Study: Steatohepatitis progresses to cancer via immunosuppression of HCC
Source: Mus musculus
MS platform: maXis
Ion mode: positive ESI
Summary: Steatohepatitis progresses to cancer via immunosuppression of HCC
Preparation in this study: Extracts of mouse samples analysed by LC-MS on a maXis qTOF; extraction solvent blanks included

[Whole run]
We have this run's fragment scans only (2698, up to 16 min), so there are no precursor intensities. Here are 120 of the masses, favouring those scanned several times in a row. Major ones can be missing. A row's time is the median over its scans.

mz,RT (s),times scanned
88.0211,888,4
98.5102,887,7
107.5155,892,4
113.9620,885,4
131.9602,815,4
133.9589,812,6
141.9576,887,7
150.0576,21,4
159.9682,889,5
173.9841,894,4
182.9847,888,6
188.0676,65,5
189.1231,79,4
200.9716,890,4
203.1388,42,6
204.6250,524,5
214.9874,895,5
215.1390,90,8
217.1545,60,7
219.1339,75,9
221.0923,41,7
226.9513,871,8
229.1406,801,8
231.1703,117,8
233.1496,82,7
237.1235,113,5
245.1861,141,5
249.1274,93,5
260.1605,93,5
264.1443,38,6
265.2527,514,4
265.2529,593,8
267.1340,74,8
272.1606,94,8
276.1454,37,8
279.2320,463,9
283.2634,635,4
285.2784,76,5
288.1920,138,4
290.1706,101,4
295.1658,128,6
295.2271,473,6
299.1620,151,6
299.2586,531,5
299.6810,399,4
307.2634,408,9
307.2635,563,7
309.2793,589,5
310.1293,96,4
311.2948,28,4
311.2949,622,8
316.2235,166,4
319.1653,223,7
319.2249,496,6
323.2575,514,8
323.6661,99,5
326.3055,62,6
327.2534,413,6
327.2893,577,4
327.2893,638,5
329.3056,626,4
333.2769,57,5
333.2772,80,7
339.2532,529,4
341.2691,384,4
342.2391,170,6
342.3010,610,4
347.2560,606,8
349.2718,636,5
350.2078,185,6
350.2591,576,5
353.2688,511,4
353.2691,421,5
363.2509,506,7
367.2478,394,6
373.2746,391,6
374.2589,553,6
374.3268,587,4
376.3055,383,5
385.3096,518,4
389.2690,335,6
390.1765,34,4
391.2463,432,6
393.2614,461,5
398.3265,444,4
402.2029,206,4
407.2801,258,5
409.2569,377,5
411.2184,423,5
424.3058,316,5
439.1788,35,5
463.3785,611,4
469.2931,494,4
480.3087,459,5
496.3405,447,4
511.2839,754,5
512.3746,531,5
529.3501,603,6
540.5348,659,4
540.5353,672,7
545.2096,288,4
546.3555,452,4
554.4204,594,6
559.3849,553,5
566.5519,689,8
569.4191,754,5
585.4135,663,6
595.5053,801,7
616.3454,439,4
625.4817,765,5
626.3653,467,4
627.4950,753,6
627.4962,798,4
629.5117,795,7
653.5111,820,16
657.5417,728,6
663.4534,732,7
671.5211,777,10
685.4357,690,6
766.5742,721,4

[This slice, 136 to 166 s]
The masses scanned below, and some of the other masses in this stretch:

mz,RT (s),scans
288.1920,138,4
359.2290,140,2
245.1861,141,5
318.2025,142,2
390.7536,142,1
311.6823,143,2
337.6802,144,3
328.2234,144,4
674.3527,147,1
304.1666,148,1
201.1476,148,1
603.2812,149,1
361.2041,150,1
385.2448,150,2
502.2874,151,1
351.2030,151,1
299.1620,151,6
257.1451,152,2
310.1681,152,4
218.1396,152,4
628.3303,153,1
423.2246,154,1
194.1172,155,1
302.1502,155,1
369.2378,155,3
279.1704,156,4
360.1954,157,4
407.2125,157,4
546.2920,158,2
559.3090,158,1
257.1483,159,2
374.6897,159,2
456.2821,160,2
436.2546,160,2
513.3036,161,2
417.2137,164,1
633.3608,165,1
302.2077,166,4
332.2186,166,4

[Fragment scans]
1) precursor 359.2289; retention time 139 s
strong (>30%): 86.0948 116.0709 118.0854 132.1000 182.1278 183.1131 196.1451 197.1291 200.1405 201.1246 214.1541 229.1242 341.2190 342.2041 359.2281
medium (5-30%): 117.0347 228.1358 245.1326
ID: Likely formula C16H30N4O5 ([M+H]+, ion C16H31N4O5+). A better scan would help confirm this. Confidence 0.92.
Annotated peaks: 359.2281 = C16H31N4O5+ precursor; 214.1541 = C10H20N3O2+ (loss of C6H11NO3); 183.1131 = C9H15N2O2+ (loss of C7H16N2O3); 182.1278 = C9H16N3O+ (loss of C7H15NO4); 118.0854 = C5H12NO2+; 116.0709 = C5H10NO2+

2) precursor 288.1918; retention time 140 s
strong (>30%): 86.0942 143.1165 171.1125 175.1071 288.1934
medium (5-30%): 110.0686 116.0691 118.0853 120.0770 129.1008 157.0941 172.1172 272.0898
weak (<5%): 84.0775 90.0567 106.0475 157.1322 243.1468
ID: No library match. No confident formula. Low-mass fragments fit 171.1125 C8H15N2O2+, 118.0853 C5H12NO2+.

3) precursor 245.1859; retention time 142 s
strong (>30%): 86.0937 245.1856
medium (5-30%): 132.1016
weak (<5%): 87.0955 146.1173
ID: Composition C12H25N2O3+; not identified further. A better scan would help confirm this. Much of the strong signal is not assigned to this ion.

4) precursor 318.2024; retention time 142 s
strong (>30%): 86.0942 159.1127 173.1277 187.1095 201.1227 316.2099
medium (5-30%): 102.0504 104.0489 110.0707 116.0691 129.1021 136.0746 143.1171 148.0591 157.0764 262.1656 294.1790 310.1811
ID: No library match. No confident formula. Low-mass fragments fit 129.1021 C6H13N2O+, 110.0707 C5H8N3+, 104.0489 C7H6N+.

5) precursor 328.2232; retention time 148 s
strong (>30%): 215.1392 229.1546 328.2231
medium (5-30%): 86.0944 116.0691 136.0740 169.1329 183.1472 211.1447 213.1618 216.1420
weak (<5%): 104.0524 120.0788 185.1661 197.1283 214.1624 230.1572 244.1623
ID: Likely formula C16H29N3O4 ([M+H]+, ion C16H30N3O4+). A better scan would help confirm this. Confidence 0.93.
Annotated peaks: 328.2231 = C16H30N3O4+ precursor; 229.1546 = C11H21N2O3+ (loss of C5H9NO); 215.1392 = C10H19N2O3+ (loss of C6H11NO); 197.1283 = C10H17N2O2+ (loss of C6H13NO2); 169.1329 = C9H17N2O+ (loss of C7H13NO3)

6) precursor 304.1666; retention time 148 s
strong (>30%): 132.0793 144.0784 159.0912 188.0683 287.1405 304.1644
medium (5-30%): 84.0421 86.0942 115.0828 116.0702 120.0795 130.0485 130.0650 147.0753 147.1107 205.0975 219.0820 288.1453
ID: [M+H]+ of C16H21N3O3; a weak lead is Val-trp, CC(C)C(N)C(=O)NC(Cc1c[nH]c2ccccc12)C(=O)O or something close to it. A better scan would help confirm this. Confidence 0.69.
Annotated peaks: 304.1644 = C16H22N3O3+ precursor; 159.0912 = C10H11N2+ (loss of C6H11NO3); 147.0753 = C5H11N2O3+ (loss of C11H11N); 132.0793 = C9H10N+ (loss of C7H12N2O3); 130.0650 = C9H8N+ (loss of C7H14N2O3); 130.0485 = C5H8NO3+ (loss of C11H14N2); 120.0795 = C8H10N+ (loss of C8H12N2O3); 116.0702 = C5H10NO2+ (loss of C11H12N2O)
Chance of each structure for C16H21N3O3 [M+H]+: Val-trp, CC(C)C(N)C(=O)NC(Cc1c[nH]c2ccccc12)C(=O)O 0.31; 2-(2-aminopentanoylamino)-3-(1H-indol-3-yl)propanoic acid, CCCC(N)C(=O)NC(Cc1c[nH]c2ccccc12)C(=O)O 0.20; tryptophylvaline, CC(C)C(NC(=O)C(N)Cc1c[nH]c2ccccc12)C(=O)O 0.05; other 0.44

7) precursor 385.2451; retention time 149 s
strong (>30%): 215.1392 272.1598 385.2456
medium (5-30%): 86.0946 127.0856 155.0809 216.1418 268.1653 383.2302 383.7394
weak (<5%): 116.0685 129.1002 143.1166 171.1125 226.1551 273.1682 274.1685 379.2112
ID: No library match. Ranked ion formulas (unconfirmed): C18H33N4O5+ 0.78. Top candidate: [M+H]+ of C18H32N4O5. Under C18H33N4O5+: peaks explained: 272.1598 C12H22N3O4+, 268.1653 C13H22N3O3+, 215.1392 C10H19N2O3+, 171.1125 C8H15N2O2+, 155.0809 C7H11N2O2+, 127.0856 C6H11N2O+.

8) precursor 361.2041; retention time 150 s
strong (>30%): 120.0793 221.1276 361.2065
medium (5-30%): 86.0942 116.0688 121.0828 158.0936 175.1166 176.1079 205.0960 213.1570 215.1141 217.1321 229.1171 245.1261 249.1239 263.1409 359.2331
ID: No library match. No confident formula.

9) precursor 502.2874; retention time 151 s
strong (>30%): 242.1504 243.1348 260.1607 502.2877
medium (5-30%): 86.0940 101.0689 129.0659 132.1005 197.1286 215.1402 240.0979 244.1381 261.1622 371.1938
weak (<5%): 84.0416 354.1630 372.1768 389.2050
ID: Composition C22H40N5O8+; not identified further. Confidence 0.98.
Annotated peaks: 502.2877 = C22H40N5O8+ precursor; 389.2050 = C21H29N2O5+; 354.1630 = C16H24N3O6+ (loss of C6H16N2O2); 243.1348 = C14H17N3O+•; 240.0979 = C10H14N3O4+; 215.1402 = C13H17N3+•; 197.1286 = C10H17N2O2+; 132.1005 = C6H14NO2+; 129.0659 = C5H9N2O2+

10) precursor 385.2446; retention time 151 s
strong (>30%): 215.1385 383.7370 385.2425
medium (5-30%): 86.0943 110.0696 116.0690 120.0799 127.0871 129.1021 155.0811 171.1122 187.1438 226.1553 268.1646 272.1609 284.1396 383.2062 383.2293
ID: Ion formula probably C18H33N4O5+. Confidence 0.83.
Annotated peaks: 385.2425 = C18H33N4O5+ precursor; 268.1646 = C13H22N3O3+ (loss of C5H11NO2); 215.1385 = C10H19N2O3+ (loss of C8H14N2O2); 187.1438 = C9H19N2O2+ (loss of C9H14N2O3); 171.1122 = C8H15N2O2+; 155.0811 = C7H11N2O2+; 129.1021 = C6H13N2O+; 127.0871 = C6H11N2O+; 120.0799 = C8H10N+

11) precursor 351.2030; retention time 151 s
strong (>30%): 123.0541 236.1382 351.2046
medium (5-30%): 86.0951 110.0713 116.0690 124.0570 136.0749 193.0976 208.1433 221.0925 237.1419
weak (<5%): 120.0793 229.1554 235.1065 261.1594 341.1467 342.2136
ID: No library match. Ranked ion formulas (unconfirmed): C17H27N4O4+ 0.11.

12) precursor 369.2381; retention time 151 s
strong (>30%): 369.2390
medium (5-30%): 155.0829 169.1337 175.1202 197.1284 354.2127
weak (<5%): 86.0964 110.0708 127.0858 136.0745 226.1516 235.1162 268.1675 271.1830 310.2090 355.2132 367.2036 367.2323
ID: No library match. No confident formula. Low-mass fragments fit 169.1337 C9H17N2O+, 110.0708 C5H8N3+, 86.0964 C5H12N+.

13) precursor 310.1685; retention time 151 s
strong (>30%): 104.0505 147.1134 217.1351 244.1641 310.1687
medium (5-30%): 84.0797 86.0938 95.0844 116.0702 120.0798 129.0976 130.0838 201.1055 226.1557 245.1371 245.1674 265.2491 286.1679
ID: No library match. No confident formula. Low-mass fragments fit 120.0798 C8H10N+, 116.0702 C5H10NO2+, 84.0797 C5H10N+. Often a marker: 120.0798 (phenylalanine immonium), 84.0797 (lysine or pipecolate immonium); isomers are possible.

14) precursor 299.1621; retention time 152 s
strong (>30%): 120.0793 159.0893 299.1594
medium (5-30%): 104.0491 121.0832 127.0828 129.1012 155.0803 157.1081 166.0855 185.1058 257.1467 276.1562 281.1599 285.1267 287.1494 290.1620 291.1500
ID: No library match. No confident formula. Low-mass fragments fit 104.0491 C7H6N+.

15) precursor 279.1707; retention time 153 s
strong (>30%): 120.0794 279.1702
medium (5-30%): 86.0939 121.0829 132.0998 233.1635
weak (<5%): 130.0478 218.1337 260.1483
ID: [M+H]+ of C15H22N2O3; a weak lead is H-Leu-Phe-OH, CC(C)CC(N)C(=O)NC(Cc1ccccc1)C(=O)O or something close to it. A better scan would help confirm this. Confidence 0.54.
Annotated peaks: 279.1702 = C15H23N2O3+ precursor; 233.1635 = C14H21N2O+ (loss of CH2O2); 120.0794 = C8H10N+ (loss of C7H13NO3)
Chance of each structure for C15H22N2O3 [M+H]+: H-Leu-Phe-OH, CC(C)CC(N)C(=O)NC(Cc1ccccc1)C(=O)O 0.16; 2-(2-aminohexanoylamino)-3-phenylpropanoic acid, CCCCC(N)C(=O)NC(Cc1ccccc1)C(=O)O 0.05; H-Ile-Phe, CCC(C)C(N)C(=O)NC(Cc1ccccc1)C(=O)O 0.03; other 0.76

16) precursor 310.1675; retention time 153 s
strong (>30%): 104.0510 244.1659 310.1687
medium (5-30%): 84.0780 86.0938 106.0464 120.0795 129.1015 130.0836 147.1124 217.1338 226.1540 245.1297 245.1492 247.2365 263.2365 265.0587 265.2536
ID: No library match. No confident formula.

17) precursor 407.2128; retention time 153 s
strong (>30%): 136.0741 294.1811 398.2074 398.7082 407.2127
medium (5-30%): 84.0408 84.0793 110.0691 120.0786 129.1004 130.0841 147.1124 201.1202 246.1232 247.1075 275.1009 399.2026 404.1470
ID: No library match. No confident formula. Low-mass fragments fit 147.1124 C6H15N2O2+.

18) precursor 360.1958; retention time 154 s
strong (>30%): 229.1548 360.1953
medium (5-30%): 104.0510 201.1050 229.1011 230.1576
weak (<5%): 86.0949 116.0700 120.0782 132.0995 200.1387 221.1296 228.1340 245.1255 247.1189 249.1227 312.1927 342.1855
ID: Likely formula C16H29N3O4S ([M+H]+, ion C16H30N3O4S+). Confidence 0.92.
Annotated peaks: 360.1953 = C16H30N3O4S+ precursor; 229.1548 = C11H21N2O3+ (loss of C5H9NOS); 201.1050 = C9H17N2OS+ (loss of C7H13NO3)
Chance of each structure for C16H29N3O4S [M+H]+: Met-Pro-Ile, CCC(C)C(NC(=O)C1CCCN1C(=O)C(N)CCSC)C(=O)O 0.26; Met-Pro-Leu, CSCCC(N)C(=O)N1CCCC1C(=O)NC(CC(C)C)C(=O)O 0.21; other 0.53

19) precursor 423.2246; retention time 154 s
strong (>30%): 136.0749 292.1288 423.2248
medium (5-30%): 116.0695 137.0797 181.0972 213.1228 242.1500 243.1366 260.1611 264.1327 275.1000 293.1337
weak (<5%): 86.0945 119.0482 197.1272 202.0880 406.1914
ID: [M+H]+ of C20H30N4O6; a weak lead is Tyr-Gln-Leu, CC(C)CC(NC(=O)C(CCC(N)=O)NC(=O)C(N)Cc1ccc(O)cc1)C(=O)O or something close to it. Confidence 0.52.
Annotated peaks: 423.2248 = C20H31N4O6+ precursor; 292.1288 = C14H18N3O4+ (loss of C6H13NO2); 264.1327 = C13H18N3O3+ (loss of C7H13NO3); 243.1366 = C16H19O2+ (loss of C4H12N4O4); 242.1500 = C11H20N3O3+ (loss of C9H11NO3); 213.1228 = C10H17N2O3+; 197.1272 = C10H17N2O2+; 181.0972 = C9H13N2O2+; 136.0749 = C8H10NO+; 119.0482 = C8H7O+; 116.0695 = C5H10NO2+
Chance of each structure for C20H30N4O6 [M+H]+: Tyr-Gln-Leu, CC(C)CC(NC(=O)C(CCC(N)=O)NC(=O)C(N)Cc1ccc(O)cc1)C(=O)O 0.34; Tyr-Gln-Ile, CCC(C)C(NC(=O)C(CCC(N)=O)NC(=O)C(N)Cc1ccc(O)cc1)C(=O)O 0.11; other 0.55

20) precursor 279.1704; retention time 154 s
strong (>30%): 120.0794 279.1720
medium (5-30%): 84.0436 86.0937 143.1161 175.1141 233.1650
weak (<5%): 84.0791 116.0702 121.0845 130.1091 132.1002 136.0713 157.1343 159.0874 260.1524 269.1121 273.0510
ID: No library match. No confident formula. Mass differences fit CH2O2 to 233.1650. Low-mass fragments fit 84.0436 C4H6NO+.

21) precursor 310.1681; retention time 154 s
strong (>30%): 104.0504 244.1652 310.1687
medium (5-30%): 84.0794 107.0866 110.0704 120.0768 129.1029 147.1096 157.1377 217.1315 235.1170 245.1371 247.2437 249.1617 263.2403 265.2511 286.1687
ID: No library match. No confident formula. Low-mass fragments fit 110.0704 C5H8N3+.

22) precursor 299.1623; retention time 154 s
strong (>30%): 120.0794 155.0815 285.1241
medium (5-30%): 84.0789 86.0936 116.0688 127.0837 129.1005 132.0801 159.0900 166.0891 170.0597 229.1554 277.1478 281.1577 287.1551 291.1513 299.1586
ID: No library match. No confident formula. Low-mass fragments fit 132.0801 C9H10N+.

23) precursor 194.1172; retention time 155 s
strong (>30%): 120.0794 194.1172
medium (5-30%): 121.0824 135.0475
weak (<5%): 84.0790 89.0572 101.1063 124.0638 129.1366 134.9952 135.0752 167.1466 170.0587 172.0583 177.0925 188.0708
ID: Likely formula C11H15NO2 ([M+H]+, ion C11H16NO2+). A better scan would help confirm this. Confidence 0.84.
Annotated peaks: 194.1172 = C11H16NO2+ precursor; 120.0794 = C8H10N+ (loss of C3H6O2)

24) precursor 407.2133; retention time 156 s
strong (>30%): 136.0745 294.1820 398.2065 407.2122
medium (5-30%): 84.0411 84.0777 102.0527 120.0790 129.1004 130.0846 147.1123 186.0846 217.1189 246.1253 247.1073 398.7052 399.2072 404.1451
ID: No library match. No confident formula. Low-mass fragments fit 147.1123 C6H15N2O2+.

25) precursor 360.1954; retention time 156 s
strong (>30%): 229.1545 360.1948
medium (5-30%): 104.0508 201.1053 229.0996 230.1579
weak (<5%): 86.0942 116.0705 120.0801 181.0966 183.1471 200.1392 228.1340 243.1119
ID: Likely formula C16H29N3O4S ([M+H]+, ion C16H30N3O4S+). Confidence 0.92.
Annotated peaks: 360.1948 = C16H30N3O4S+ precursor; 229.1545 = C11H21N2O3+ (loss of C5H9NOS); 229.0996 = C10H17N2O2S+ (loss of C6H13NO2); 228.1340 = C10H18N3O3+ (loss of C6H12OS); 201.1053 = C9H17N2OS+ (loss of C7H13NO3); 200.1392 = C9H18N3O2+ (loss of C7H12O2S)
Chance of each structure for C16H29N3O4S [M+H]+: Met-Pro-Ile, CCC(C)C(NC(=O)C1CCCN1C(=O)C(N)CCSC)C(=O)O 0.26; Met-Pro-Leu, CSCCC(N)C(=O)N1CCCC1C(=O)NC(CC(C)C)C(=O)O 0.21; other 0.53

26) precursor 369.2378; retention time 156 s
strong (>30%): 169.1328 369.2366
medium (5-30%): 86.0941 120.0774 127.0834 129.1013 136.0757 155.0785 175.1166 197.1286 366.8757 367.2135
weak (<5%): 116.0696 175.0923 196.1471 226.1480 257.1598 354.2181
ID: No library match. Ranked ion formulas (unconfirmed): C19H33N2O5+ 0.12. Low-mass fragments fit 136.0757 C8H10NO+, 116.0696 C5H10NO2+.

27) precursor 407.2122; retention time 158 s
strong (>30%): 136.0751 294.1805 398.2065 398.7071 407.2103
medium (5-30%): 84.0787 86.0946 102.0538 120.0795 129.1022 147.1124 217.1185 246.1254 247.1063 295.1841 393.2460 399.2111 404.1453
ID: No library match. No confident formula. Low-mass fragments fit 147.1124 C6H15N2O2+, 136.0751 C8H10NO+, 129.1022 C6H13N2O+, 102.0538 C4H8NO2+. Often a marker: 136.0751 (tyrosine immonium); isomers are possible.

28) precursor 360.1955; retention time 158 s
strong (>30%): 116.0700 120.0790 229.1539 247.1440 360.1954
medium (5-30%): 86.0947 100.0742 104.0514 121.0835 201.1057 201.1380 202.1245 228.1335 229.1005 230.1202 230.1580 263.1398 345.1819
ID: Likely formula C16H29N3O4S ([M+H]+, ion C16H30N3O4S+). A better scan would help confirm this. Confidence 0.87.
Annotated peaks: 360.1954 = C16H30N3O4S+ precursor; 247.1440 = C14H19N2O2+; 230.1202 = C11H20NO2S+ (loss of C5H10N2O2); 229.1539 = C11H21N2O3+ (loss of C5H9NOS); 229.1005 = C10H17N2O2S+ (loss of C6H13NO2); 228.1335 = C10H18N3O3+ (loss of C6H12OS); 202.1245 = C10H20NOS+ (loss of C6H10N2O3); 201.1380 = C13H17N2+; 201.1057 = C9H17N2OS+ (loss of C7H13NO3); 116.0700 = C5H10NO2+
Chance of each structure for C16H29N3O4S [M+H]+: Met-Pro-Ile, CCC(C)C(NC(=O)C1CCCN1C(=O)C(N)CCSC)C(=O)O 0.21; Met-Pro-Leu, CSCCC(N)C(=O)N1CCCC1C(=O)NC(CC(C)C)C(=O)O 0.17; other 0.62

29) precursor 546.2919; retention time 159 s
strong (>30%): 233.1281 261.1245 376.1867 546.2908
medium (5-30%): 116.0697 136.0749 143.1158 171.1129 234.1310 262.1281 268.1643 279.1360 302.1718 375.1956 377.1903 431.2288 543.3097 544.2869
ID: Likely formula C27H39N5O7 ([M+H]+, ion C27H40N5O7+). Confidence 0.96.
Annotated peaks: 279.1360 = C19H19O2+; 268.1643 = C13H22N3O3+; 261.1245 = C17H15N3+•; 233.1281 = C13H17N2O2+; 171.1129 = C8H15N2O2+; 136.0749 = C8H10NO+; 116.0697 = C5H10NO2+
Chance of each structure for C27H39N5O7 [M+H]+: CC(N)C(=O)NC(C(=O)N1CCCC1C(=O)NC(Cc1ccc(O)cc1)C(=O)N1CCCC1C(=O)O)C(C)C 0.09; CCC(C)C(NC(=O)CN)C(=O)N1CCCC1C(=O)NC(Cc1ccc(O)cc1)C(=O)N1CCCC1C(=O)O (in silico) 0.03; other 0.88

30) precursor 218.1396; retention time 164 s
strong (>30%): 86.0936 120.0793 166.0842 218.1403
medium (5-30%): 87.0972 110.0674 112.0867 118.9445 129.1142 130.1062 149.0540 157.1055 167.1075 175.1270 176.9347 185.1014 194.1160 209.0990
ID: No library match. No confident formula.

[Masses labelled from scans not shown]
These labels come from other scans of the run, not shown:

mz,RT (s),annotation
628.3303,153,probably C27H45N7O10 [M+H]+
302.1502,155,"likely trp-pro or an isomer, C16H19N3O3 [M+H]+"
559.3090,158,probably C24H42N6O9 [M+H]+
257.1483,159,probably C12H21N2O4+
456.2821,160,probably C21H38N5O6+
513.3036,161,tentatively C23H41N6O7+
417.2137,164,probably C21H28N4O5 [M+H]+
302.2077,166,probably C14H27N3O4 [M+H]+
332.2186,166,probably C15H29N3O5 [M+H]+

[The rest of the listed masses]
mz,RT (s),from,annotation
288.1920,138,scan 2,not assigned
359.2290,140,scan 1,probably C16H30N4O5 [M+H]+
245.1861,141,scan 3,probably C12H25N2O3+ (the spectrum may be mixed)
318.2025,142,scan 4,not assigned
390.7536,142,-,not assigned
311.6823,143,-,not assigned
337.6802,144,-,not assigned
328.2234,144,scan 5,probably C16H29N3O4 [M+H]+
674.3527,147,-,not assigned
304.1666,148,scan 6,"tentatively Val-trp or an isomer, C16H21N3O3 [M+H]+"
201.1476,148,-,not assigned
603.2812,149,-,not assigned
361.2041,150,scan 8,not assigned
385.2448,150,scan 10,tentatively C18H33N4O5+
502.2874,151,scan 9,C22H40N5O8+
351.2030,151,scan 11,not assigned
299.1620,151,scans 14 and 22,not assigned
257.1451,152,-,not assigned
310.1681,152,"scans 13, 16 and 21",not assigned
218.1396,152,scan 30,not assigned
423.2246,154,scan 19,"tentatively Tyr-Gln-Leu or an isomer, C20H30N4O6 [M+H]+"
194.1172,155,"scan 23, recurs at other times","probably C11H15NO2 [M+H]+ (perhaps background, or a peak's tail)"
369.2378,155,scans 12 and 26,not assigned
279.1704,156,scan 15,"tentatively H-Leu-Phe-OH or an isomer, C15H22N2O3 [M+H]+"
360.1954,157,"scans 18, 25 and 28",probably C16H29N3O4S [M+H]+
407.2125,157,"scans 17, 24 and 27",not assigned
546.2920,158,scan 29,probably C27H39N5O7 [M+H]+
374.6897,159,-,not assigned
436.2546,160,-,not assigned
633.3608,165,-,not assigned